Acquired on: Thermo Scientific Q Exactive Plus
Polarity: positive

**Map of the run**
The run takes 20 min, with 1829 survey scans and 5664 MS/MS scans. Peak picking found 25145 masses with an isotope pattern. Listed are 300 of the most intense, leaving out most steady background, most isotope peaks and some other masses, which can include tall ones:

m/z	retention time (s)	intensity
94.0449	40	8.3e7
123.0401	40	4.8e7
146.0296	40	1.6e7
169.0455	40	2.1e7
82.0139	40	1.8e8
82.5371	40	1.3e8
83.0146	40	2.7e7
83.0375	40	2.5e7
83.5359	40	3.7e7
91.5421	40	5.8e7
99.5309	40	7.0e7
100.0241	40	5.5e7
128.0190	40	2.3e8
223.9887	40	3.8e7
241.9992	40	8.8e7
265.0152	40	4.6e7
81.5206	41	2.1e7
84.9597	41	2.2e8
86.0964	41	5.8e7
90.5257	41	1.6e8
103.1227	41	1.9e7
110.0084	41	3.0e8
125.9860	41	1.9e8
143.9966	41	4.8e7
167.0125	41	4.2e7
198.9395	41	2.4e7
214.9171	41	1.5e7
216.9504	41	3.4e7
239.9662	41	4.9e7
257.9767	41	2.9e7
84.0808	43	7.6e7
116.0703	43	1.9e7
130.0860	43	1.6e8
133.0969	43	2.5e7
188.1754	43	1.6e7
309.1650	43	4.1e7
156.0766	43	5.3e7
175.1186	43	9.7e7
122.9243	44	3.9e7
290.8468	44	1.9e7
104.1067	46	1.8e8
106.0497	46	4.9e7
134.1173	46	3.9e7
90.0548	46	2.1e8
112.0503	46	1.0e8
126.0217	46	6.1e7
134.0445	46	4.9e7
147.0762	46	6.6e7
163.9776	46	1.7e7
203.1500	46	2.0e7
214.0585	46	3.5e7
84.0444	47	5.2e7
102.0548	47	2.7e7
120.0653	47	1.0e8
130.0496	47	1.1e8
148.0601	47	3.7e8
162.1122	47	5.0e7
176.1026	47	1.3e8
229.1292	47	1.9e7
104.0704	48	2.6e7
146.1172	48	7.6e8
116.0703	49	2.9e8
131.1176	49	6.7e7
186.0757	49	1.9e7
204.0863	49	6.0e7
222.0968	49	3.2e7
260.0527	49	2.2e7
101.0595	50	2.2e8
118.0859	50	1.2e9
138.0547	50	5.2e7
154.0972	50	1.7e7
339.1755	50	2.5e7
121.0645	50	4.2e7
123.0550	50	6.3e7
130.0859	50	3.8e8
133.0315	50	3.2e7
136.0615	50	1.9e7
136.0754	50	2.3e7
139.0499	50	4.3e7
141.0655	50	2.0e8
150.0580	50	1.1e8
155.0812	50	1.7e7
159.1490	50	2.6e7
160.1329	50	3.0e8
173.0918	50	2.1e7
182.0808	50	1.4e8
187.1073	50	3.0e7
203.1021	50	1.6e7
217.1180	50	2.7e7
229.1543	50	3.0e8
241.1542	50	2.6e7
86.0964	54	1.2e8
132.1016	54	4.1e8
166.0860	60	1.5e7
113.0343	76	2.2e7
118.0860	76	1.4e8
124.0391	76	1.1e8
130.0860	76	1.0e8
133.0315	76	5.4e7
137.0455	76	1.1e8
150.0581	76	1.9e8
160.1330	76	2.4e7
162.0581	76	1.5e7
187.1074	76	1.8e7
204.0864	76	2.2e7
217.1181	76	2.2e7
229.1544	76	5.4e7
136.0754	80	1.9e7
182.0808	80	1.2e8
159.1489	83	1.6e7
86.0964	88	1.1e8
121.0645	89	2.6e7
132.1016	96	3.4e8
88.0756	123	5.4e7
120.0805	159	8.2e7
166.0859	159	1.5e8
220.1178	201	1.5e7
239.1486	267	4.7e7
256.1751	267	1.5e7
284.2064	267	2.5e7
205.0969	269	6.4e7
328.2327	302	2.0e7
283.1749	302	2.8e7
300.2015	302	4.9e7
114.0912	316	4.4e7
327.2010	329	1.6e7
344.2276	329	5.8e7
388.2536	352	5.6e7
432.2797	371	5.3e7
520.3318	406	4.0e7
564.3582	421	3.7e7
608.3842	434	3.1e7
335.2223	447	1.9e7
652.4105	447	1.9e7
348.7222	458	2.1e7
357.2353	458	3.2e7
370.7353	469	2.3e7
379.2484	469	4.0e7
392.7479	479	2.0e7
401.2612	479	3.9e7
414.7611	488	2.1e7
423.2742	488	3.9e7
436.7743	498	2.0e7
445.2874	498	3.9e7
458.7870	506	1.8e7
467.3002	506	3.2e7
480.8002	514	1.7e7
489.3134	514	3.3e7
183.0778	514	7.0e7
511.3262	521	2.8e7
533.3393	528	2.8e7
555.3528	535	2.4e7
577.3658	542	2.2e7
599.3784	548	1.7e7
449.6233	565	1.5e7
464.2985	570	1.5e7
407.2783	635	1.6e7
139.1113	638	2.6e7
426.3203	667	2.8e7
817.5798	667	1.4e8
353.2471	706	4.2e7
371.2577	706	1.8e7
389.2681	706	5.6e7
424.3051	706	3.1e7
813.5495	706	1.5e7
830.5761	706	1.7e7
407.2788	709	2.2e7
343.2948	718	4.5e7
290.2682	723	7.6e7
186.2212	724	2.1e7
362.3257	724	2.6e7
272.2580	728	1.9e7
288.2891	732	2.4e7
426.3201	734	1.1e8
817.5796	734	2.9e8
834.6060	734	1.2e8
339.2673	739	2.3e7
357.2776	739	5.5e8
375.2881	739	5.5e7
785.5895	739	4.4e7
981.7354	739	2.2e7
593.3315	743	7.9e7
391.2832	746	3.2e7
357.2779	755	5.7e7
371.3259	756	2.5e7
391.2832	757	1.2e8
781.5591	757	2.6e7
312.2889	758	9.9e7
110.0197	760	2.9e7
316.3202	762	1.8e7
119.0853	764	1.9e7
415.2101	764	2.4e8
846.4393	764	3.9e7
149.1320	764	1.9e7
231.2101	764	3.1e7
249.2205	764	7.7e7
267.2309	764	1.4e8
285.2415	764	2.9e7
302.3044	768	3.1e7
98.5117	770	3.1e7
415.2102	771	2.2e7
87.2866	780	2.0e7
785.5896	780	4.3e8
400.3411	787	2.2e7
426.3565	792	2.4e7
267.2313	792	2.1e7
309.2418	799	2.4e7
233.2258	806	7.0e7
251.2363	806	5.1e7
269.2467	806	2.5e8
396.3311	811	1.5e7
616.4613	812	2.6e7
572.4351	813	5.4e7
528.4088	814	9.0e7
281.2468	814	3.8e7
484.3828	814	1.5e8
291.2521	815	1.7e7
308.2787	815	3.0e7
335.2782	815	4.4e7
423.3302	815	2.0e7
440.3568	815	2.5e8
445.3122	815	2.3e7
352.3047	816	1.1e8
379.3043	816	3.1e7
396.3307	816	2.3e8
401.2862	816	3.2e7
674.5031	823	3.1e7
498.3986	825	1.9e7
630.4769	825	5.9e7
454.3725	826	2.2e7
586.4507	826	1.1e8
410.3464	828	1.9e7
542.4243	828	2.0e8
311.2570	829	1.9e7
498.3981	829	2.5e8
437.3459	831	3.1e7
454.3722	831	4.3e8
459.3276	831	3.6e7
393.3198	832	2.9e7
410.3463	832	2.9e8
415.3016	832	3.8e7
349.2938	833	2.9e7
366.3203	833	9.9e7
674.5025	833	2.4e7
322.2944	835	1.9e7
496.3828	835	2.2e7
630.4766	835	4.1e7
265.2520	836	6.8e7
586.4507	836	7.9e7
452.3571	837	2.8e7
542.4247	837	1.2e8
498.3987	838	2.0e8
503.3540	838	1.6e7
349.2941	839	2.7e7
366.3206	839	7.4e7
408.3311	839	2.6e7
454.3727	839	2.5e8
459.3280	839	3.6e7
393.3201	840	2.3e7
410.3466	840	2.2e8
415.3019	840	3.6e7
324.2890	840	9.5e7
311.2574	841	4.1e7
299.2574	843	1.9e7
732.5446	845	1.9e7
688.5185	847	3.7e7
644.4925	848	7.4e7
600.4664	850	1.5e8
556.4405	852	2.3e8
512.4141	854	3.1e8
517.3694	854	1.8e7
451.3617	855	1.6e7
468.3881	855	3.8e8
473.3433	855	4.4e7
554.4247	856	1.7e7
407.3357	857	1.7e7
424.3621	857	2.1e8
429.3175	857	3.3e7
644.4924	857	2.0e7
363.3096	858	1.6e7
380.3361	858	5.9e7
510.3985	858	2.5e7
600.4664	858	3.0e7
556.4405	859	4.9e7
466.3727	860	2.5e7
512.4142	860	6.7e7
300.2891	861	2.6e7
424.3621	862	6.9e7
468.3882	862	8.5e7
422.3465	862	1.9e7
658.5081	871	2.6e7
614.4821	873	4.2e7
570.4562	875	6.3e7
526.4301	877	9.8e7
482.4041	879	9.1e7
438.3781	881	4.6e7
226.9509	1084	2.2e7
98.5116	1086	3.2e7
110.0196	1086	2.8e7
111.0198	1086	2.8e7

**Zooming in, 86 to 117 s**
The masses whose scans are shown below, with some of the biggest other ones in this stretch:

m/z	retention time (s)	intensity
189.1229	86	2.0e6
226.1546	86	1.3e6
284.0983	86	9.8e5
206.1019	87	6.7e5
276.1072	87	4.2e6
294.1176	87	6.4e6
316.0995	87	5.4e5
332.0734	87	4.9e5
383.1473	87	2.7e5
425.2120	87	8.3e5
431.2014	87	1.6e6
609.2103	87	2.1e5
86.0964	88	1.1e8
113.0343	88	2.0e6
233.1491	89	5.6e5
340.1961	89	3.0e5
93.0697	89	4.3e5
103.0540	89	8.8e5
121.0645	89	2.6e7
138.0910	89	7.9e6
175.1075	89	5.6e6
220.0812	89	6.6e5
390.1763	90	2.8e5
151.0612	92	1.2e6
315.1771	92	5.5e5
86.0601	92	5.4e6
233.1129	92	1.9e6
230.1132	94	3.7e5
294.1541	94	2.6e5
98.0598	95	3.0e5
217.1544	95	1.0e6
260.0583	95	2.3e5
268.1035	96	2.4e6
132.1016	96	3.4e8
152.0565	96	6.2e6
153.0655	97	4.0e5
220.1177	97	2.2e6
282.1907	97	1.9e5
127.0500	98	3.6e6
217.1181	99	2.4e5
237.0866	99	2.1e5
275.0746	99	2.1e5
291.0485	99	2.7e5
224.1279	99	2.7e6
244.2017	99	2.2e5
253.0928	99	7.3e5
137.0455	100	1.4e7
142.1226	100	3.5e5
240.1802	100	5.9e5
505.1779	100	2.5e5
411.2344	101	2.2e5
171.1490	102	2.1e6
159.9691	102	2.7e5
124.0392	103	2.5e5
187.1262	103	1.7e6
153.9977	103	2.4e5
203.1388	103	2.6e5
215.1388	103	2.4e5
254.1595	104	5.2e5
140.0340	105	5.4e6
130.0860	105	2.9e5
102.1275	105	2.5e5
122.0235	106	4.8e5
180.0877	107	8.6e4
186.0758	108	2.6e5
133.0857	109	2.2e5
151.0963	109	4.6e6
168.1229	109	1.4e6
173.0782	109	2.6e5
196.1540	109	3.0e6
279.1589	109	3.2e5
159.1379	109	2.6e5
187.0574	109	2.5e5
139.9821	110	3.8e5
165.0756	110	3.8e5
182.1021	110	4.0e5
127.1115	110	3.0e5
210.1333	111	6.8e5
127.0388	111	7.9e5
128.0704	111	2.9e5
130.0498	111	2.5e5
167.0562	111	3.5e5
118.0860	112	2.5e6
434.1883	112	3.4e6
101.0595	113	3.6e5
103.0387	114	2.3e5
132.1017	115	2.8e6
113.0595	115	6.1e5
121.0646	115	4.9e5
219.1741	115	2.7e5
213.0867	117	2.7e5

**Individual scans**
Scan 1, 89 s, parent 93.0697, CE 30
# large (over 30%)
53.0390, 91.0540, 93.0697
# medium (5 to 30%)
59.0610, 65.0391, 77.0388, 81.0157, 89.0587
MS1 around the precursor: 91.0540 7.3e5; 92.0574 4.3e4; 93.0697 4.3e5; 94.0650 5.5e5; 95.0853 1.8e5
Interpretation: Composition C7H9+; not identified further.

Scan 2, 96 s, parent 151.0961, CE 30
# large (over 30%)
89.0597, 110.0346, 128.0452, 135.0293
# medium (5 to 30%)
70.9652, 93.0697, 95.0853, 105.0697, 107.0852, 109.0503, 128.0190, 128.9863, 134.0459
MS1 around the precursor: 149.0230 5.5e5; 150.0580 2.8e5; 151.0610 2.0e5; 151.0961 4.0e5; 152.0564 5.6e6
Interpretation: [M+H]+ of C6H14O4, probably Triethylene glycol, OCCOCCOCCO. Some main peaks are unassigned, so the spectrum may be mixed.

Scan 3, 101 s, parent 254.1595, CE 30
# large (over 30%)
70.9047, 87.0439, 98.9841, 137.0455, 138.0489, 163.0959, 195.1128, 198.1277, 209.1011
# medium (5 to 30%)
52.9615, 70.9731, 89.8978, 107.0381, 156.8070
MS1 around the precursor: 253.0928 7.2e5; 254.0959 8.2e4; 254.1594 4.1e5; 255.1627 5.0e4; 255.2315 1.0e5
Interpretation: Composition C11H20N5O2+; not identified further. A better scan would help confirm this. Some main peaks are unassigned, so the spectrum may be mixed.

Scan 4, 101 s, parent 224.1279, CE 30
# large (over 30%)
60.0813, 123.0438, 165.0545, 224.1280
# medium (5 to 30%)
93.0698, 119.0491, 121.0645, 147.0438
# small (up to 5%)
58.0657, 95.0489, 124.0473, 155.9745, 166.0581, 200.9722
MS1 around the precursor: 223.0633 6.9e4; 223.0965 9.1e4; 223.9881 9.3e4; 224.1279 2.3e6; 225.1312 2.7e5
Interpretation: [M]+ of C12H18NO3, probably tyrosine betaine, C[N+](C)(C)C(Cc1ccc(O)cc1)C(=O)O. Class: Carboxylic acids and derivatives.
Ranked candidates for C12H18NO3 [M]+:
tyrosine betaine, C[N+](C)(C)C(Cc1ccc(O)cc1)C(=O)O (0.74)
not listed (0.26)
Peak formulas, by exact mass:
60.0813 C3H10N+ protonated trimethylamine
93.0698 C7H9+
119.0491 C8H7O+
121.0645 C8H9O+
123.0438 C7H7O2+
147.0438 C9H7O2+
165.0545 C9H9O3+ loss of C3H9N
224.1280 C12H18NO3+ precursor

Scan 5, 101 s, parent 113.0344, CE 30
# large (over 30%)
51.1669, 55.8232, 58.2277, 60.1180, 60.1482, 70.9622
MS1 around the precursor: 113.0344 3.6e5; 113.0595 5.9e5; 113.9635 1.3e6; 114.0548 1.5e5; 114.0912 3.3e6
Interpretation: Best ion formula, uncertain: C4H5N2O2+. A better scan would help confirm this. Some main peaks are unassigned, so the spectrum may be mixed. The spectrum may be mixed.

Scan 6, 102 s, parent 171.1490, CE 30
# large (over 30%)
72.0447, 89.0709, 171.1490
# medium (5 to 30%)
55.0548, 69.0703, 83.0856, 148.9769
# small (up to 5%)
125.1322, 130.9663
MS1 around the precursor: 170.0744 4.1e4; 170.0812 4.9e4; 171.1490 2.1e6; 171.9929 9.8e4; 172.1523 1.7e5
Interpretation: Ion C9H19N2O+, likely [M+H]+ of C9H18N2O; structure open.
Ranked candidates for C9H18N2O [M+H]+:
3-Cyclohexyl-1,1-dimethylurea, CN(C)C(=O)NC1CCCCC1 (0.28)
not listed (0.72)
Peak formulas, by exact mass:
55.0548 C4H7+
69.0703 C5H9+
72.0447 C3H6NO+ loss of C6H13N
83.0856 C6H11+ loss of C3H8N2O
89.0709 C3H9N2O+ loss of C6H10
171.1490 C9H19N2O+ precursor

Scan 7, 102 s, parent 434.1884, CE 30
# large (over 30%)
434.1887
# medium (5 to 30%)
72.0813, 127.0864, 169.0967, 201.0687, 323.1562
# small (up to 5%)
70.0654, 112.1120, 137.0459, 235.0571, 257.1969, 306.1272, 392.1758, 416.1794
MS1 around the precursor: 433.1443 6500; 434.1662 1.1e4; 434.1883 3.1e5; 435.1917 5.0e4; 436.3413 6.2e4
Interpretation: Ion C17H32N5O4S2+, likely [M+H]+ of C17H31N5O4S2; structure open.
Peak formulas, by exact mass:
70.0654 C4H8N+
72.0813 C4H10N+
112.1120 C7H14N+
127.0864 C6H11N2O+
169.0967 C8H13N2O2+
257.1969 C12H25N4O2+
306.1272 C15H20N3O2S+
323.1562 C12H27N4O2S2+
416.1794 C17H30N5O3S2+ loss of H2O
434.1887 C17H32N5O4S2+ precursor

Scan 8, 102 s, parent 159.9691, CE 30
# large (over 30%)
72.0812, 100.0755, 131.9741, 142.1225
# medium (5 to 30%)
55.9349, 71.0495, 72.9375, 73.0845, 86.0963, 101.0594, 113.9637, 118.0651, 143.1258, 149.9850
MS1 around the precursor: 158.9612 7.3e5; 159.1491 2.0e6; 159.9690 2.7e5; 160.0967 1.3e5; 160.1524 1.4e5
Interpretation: Reads as iron adduct ion (FeC4H5N2Na+). A better scan would help confirm this. The spectrum may be mixed.

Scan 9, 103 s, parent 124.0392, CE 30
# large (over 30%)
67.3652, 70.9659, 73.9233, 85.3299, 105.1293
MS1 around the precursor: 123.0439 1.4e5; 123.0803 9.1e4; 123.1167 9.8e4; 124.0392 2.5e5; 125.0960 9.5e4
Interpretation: Best ion formula, uncertain: C6H6NO2+. Some main peaks are unassigned, so the spectrum may be mixed.

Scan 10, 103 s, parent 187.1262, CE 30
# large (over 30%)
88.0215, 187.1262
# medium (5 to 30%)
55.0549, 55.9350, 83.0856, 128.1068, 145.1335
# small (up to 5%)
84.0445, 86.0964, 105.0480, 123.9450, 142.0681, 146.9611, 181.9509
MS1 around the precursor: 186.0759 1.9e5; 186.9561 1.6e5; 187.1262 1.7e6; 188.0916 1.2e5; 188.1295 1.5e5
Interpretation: Tentatively 3-cyclohexyl-1,1-dimethylthiourea, CN(C)C(=S)NC1CCCCC1 or a related isomer (C9H18N2S, [M+H]+).
Ranked candidates for C9H18N2S [M+H]+:
3-cyclohexyl-1,1-dimethylthiourea, CN(C)C(=S)NC1CCCCC1 (0.35)
not listed (0.65)
Peak formulas, by exact mass:
55.0549 C4H7+
83.0856 C6H11+
86.0964 C5H12N+
88.0215 C3H6NS+ loss of C6H13N
142.0681 C7H12NS+ loss of C2H7N
187.1262 C9H19N2S+ precursor

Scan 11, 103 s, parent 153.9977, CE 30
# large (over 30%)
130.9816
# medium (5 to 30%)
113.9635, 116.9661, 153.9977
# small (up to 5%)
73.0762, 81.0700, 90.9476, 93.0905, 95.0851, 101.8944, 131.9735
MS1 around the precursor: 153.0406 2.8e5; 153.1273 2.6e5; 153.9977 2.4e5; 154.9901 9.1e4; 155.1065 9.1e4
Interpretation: Likely inorganic or metal-containing ion.

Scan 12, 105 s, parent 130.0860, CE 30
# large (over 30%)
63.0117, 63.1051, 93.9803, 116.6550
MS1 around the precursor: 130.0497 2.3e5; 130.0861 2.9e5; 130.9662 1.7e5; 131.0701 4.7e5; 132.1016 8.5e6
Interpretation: Best ion formula, uncertain: C6H12NO2+. A better scan would help confirm this. Some main peaks are unassigned, so the spectrum may be mixed. The spectrum may be mixed.

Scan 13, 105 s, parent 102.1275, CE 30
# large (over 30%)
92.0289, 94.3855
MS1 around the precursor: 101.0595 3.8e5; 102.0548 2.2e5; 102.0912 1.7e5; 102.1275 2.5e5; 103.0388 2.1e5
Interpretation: Best ion formula, uncertain: C6H16N+. A better scan would help confirm this. Some main peaks are unassigned, so the spectrum may be mixed. The spectrum may be mixed.

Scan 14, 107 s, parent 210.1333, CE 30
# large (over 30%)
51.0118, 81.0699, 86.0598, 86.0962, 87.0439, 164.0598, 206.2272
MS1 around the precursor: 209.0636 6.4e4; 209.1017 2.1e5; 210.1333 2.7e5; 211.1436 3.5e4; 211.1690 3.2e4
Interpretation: Best ion formula, uncertain: C8H20NO5+.
Ranked candidates for C8H16O5 [M+NH4]+:
2-[2-(2-hydroxyethoxy)ethoxy]ethyl acetate, CC(=O)OCCOCCOCCO (0.11)
not listed (0.89)
Peak formulas, by exact mass:
81.0699 C6H9+
86.0598 C4H8NO+
86.0962 C5H12N+
87.0439 C4H7O2+

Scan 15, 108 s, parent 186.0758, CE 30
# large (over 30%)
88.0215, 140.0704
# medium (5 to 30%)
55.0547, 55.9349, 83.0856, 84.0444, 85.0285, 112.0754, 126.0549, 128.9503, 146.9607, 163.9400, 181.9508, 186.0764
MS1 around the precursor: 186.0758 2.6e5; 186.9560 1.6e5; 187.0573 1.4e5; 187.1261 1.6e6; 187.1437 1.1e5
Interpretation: Composition C8H12NO4+; not identified further.
Peak formulas, by exact mass:
55.0547 C4H7+
83.0856 C6H11+
84.0444 C4H6NO+
85.0285 C4H5O2+
112.0754 C6H10NO+ loss of C2H2O3
126.0549 C6H8NO2+ loss of C2H4O2
140.0704 C7H10NO2+ loss of CH2O2
186.0764 C8H12NO4+ precursor

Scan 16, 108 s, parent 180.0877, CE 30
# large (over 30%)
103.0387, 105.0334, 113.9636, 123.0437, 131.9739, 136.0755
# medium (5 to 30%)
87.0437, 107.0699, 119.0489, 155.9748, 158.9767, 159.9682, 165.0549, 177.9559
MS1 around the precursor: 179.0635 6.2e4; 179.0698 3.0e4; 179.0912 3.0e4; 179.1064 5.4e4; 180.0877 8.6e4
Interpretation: Composition C7H10N5O+; not identified further. A better scan would help confirm this. Some main peaks are unassigned, so the spectrum may be mixed.

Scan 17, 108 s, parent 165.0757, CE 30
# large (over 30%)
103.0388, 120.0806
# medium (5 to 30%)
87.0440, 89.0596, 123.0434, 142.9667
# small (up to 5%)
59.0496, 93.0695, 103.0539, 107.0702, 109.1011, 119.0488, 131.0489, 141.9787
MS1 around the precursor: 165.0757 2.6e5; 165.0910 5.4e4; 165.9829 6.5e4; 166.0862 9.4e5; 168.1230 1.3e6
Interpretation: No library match. No formula scored well. Fragments with one fitting formula: 103.0388 C4H7O3+, 89.0596 C4H9O2+, 87.0440 C4H7O2+.

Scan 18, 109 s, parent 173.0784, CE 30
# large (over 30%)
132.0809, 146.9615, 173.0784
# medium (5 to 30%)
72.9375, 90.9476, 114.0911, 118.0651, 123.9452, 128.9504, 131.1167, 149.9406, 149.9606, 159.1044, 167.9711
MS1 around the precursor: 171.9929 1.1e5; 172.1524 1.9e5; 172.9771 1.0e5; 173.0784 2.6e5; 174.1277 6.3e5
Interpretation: This mass peaks at the same time as that of scan 2, and the two masses fit one molecule, C6H14O4, as [M+H]+ there and [M+Na]+ here. So this ion is probably C6H14NaO4+.

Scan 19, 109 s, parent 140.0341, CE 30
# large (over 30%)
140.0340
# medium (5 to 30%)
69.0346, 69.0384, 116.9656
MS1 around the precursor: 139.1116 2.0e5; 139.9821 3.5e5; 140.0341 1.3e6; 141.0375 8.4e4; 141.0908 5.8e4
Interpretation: Best ion formula, uncertain: C6H6NO3+.

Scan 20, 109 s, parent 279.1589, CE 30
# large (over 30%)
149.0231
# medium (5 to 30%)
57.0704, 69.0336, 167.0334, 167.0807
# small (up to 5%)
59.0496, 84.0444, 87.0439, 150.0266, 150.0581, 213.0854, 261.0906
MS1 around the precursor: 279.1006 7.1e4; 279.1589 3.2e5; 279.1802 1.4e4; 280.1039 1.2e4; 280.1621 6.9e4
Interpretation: Tentatively MEHP, CCCCC(CC)COC(=O)c1ccccc1C(=O)O or a related isomer (C16H22O4, [M+H]+). Class: Benzene and substituted derivatives.
Ranked candidates for C16H22O4 [M+H]+:
MEHP, CCCCC(CC)COC(=O)c1ccccc1C(=O)O (0.32)
Octyl hydrogen phthalate, CCCCCCCCOC(=O)c1ccccc1C(=O)O (0.04)
not listed (0.64)
Peak formulas, by exact mass:
57.0704 C4H9+
69.0336 C4H5O+
149.0231 C8H5O3+
167.0334 C8H7O4+

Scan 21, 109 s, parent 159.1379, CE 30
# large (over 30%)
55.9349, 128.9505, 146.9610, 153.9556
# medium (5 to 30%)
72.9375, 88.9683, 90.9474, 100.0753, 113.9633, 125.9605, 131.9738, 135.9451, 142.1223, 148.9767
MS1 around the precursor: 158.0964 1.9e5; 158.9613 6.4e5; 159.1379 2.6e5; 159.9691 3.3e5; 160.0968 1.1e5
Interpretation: Composition C9H19O2+; not identified further. Possibly formed in the source. Some main peaks are unassigned, so the spectrum may be mixed. The spectrum may be mixed.

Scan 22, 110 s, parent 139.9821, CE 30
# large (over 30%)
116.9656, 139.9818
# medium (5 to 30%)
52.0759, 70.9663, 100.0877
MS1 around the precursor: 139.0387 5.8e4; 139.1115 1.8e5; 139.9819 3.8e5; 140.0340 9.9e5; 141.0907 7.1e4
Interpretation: Likely inorganic or metal-containing ion. The spectrum may be mixed.

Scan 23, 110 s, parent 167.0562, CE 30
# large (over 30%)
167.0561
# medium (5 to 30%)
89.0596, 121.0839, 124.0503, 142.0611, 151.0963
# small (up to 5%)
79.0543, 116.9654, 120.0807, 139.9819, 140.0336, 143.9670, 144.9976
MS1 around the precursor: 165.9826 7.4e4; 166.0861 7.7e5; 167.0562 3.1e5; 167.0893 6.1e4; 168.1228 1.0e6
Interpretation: Best ion formula, uncertain: C6H7N4O2+. The call may need more than this one scan.

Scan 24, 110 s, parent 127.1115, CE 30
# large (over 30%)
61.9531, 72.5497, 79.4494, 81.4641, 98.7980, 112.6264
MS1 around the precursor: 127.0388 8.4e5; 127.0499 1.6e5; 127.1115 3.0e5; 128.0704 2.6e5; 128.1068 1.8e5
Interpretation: Best ion formula, uncertain: C8H15O+. A better scan would help confirm this. Some main peaks are unassigned, so the spectrum may be mixed. The spectrum may be mixed.

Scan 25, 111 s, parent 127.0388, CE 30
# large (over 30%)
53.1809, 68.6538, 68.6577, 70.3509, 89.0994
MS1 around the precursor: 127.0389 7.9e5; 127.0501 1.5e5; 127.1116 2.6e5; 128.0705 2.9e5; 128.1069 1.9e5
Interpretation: Best ion formula, uncertain: C6H7O3+. Another ion of the same compound would help confirm this. Some main peaks are unassigned, so the spectrum may be mixed.

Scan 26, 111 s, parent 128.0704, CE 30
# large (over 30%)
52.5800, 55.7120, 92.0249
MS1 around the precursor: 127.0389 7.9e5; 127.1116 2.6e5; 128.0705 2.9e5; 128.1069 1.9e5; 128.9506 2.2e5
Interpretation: Best ion formula, uncertain: C6H10NO2+. A better scan would help confirm this. Some main peaks are unassigned, so the spectrum may be mixed. The spectrum may be mixed.

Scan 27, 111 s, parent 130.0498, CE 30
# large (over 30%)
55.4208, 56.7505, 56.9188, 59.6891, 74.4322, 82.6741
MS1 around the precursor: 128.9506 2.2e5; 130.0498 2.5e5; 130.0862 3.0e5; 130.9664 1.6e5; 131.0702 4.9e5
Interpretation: Best ion formula, uncertain: C5H8NO3+. A better scan would help confirm this. Some main peaks are unassigned, so the spectrum may be mixed. The spectrum may be mixed.

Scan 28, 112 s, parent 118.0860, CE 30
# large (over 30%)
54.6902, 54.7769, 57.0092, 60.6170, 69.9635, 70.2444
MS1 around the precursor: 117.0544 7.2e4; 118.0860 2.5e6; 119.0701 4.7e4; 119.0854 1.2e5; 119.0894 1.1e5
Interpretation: Best ion formula, uncertain: C5H12NO2+. A better scan would help confirm this. Some main peaks are unassigned, so the spectrum may be mixed.

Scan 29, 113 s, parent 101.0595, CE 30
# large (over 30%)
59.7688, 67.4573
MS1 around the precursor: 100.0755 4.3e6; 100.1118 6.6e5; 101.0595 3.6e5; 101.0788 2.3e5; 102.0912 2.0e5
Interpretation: Best ion formula, uncertain: C5H9O2+. A better scan would help confirm this. Some main peaks are unassigned, so the spectrum may be mixed. The spectrum may be mixed.

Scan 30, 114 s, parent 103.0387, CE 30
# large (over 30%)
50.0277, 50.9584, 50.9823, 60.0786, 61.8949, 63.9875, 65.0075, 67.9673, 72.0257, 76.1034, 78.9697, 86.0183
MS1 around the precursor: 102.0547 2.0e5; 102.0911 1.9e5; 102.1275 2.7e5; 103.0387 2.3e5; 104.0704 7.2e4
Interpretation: Best ion formula, uncertain: C4H7O3+. Some main peaks are unassigned, so the spectrum may be mixed.

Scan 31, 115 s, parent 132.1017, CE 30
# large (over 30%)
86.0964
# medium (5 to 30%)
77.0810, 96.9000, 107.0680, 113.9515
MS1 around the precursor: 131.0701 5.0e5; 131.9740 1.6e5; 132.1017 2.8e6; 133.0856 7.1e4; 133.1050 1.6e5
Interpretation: Ion C6H14NO2+, likely [M+H]+ of C6H13NO2; structure open. Class: Carboxylic acids and derivatives.
Ranked candidates for C6H13NO2 [M+H]+:
Isoleucine, CCC(C)C(N)C(=O)O (0.27)
Leucine, CC(C)CC(N)C(=O)O (0.06)
not listed (0.67)
Peak formulas, by exact mass:
86.0964 C5H12N+ loss of CH2O2

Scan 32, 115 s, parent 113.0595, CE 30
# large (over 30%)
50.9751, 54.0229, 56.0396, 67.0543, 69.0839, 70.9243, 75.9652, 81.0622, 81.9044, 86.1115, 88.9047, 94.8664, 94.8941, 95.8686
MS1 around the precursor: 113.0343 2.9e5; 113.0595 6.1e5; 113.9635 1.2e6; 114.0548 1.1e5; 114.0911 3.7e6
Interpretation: Best ion formula, uncertain: C6H9O2+. Some main peaks are unassigned, so the spectrum may be mixed.

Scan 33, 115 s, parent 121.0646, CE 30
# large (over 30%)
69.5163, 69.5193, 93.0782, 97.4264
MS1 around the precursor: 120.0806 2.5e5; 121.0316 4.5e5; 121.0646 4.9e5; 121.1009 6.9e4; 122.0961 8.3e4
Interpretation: Composition C8H9O+; not identified further. Possibly formed in the source. Some main peaks are unassigned, so the spectrum may be mixed. The spectrum may be mixed.

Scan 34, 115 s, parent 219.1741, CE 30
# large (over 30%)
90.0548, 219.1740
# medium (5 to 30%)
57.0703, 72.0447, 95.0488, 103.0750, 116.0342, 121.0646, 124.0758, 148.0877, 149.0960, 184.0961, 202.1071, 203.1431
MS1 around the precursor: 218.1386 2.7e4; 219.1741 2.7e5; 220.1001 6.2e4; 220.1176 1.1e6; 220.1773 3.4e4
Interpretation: Composition C15H23O+; not identified further. A better scan would help confirm this. Some main peaks are unassigned, so the spectrum may be mixed.

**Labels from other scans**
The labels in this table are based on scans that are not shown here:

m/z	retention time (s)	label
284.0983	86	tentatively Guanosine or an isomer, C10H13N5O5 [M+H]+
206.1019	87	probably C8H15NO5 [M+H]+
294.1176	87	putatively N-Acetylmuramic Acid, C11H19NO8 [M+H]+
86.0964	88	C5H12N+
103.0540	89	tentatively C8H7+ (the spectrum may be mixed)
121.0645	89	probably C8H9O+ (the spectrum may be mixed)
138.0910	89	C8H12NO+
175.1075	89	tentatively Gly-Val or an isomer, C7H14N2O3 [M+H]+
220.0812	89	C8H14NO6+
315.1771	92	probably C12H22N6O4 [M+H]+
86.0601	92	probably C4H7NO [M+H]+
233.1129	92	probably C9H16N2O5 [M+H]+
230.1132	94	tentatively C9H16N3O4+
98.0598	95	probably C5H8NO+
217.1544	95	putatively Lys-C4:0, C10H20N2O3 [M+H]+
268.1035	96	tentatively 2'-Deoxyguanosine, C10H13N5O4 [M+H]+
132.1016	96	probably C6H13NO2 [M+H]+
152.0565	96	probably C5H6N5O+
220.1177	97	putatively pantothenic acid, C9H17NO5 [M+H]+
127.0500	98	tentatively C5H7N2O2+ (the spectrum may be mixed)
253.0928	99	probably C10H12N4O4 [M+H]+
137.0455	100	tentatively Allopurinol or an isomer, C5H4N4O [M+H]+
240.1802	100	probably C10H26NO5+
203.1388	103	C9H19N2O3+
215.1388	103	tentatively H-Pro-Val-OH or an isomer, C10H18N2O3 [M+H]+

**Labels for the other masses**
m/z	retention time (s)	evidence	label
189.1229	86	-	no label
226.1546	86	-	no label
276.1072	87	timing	probably [M+H-H2O]+ of the molecule that gives 294.1176 (putatively N-Acetylmuramic Acid)
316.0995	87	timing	probably [M+Na]+ of the molecule that gives 294.1176 (putatively N-Acetylmuramic Acid)
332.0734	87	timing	probably [M+K]+ of the molecule that gives 294.1176 (putatively N-Acetylmuramic Acid)
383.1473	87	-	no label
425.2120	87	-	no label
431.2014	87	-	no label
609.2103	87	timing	probably [2M+Na]+ of the molecule that gives 294.1176 (putatively N-Acetylmuramic Acid)
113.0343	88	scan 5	tentatively C4H5N2O2+ (the spectrum may be mixed)
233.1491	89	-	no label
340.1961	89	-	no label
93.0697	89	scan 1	probably C7H9+
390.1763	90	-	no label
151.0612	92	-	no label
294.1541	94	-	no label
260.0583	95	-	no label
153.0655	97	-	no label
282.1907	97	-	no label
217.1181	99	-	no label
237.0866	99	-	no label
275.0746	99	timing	probably [M+Na]+ of the molecule that gives 253.0928 (C10H12N4O4)
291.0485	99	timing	probably [M+K]+ of the molecule that gives 253.0928 (C10H12N4O4)
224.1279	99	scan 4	likely tyrosine betaine, C12H18NO3 [M]+
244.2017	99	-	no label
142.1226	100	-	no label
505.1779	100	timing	probably [2M+H]+ of the molecule that gives 253.0928 (C10H12N4O4)
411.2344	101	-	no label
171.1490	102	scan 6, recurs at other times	probably C9H18N2O [M+H]+ (perhaps background, or a peak's tail)
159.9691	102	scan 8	probably an iron adduct ion
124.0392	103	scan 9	tentatively C6H6NO2+ (the spectrum may be mixed)
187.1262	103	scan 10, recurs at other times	tentatively 3-cyclohexyl-1,1-dimethylthiourea or an isomer, C9H18N2S [M+H]+ (perhaps background, or a peak's tail)
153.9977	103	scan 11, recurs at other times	probably an inorganic or metal-containing ion (perhaps background, or a peak's tail)
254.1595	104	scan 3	probably C11H20N5O2+ (the spectrum may be mixed)
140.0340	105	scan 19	tentatively C6H6NO3+
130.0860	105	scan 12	tentatively C6H12NO2+ (the spectrum may be mixed)
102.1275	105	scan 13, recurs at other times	tentatively C6H16N+ (the spectrum may be mixed) (perhaps background, or a peak's tail)
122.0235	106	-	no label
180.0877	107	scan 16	probably C7H10N5O+ (the spectrum may be mixed)
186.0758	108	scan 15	C8H12NO4+
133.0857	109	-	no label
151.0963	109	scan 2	likely Triethylene glycol, C6H14O4 [M+H]+ (the spectrum may be mixed), usually a lab contaminant
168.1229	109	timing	probably [M+NH4]+ of the molecule that gives 151.0963 (likely Triethylene glycol), usually a lab contaminant
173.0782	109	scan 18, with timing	probably [M+Na]+ of the molecule that gives 151.0963 (likely Triethylene glycol), usually a lab contaminant
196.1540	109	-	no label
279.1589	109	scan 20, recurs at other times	tentatively MEHP or an isomer, C16H22O4 [M+H]+, usually a lab contaminant (perhaps background, or a peak's tail)
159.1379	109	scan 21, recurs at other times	probably C9H19O2+ (the spectrum may be mixed) (perhaps background, or a peak's tail)
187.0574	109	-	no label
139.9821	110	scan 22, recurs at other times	probably an inorganic or metal-containing ion (perhaps background, or a peak's tail)
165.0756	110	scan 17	no label
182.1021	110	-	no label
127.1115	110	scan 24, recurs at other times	tentatively C8H15O+ (the spectrum may be mixed) (perhaps background, or a peak's tail)
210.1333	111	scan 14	tentatively C8H20NO5+
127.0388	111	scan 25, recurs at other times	tentatively C6H7O3+ (the spectrum may be mixed) (perhaps background, or a peak's tail)
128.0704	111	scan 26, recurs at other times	tentatively C6H10NO2+ (the spectrum may be mixed) (perhaps background, or a peak's tail)
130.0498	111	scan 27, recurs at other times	tentatively C5H8NO3+ (the spectrum may be mixed) (perhaps background, or a peak's tail)
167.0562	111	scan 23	tentatively C6H7N4O2+
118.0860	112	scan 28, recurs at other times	tentatively C5H12NO2+ (the spectrum may be mixed) (perhaps background, or a peak's tail)
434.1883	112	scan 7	probably C17H31N5O4S2 [M+H]+
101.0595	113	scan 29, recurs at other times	tentatively C5H9O2+ (the spectrum may be mixed) (perhaps background, or a peak's tail)
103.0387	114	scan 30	tentatively C4H7O3+ (the spectrum may be mixed)
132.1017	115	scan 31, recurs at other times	probably C6H13NO2 [M+H]+ (perhaps background, or a peak's tail)
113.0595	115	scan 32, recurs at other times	tentatively C6H9O2+ (the spectrum may be mixed) (perhaps background, or a peak's tail)
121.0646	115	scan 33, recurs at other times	probably C8H9O+ (the spectrum may be mixed) (perhaps background, or a peak's tail)
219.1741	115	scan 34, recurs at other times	probably C15H23O+ (the spectrum may be mixed) (perhaps background, or a peak's tail)
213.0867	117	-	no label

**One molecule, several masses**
- At 87 s, 5 masses probably come from one molecule, putatively N-Acetylmuramic Acid (C11H19NO8): 294.1176 [M+H]+, 316.0995 [M+Na]+, 332.0734 [M+K]+, 276.1072 [M+H-H2O]+ and 609.2103 [2M+Na]+.
- At 99 s, 4 masses probably come from one molecule, C10H12N4O4: 253.0928 [M+H]+, 275.0746 [M+Na]+, 291.0485 [M+K]+ and 505.1779 [2M+H]+.
- At 109 s, 3 masses probably come from one molecule, likely Triethylene glycol (C6H14O4), usually a lab contaminant: 151.0963 [M+H]+, 173.0782 [M+Na]+ and 168.1229 [M+NH4]+.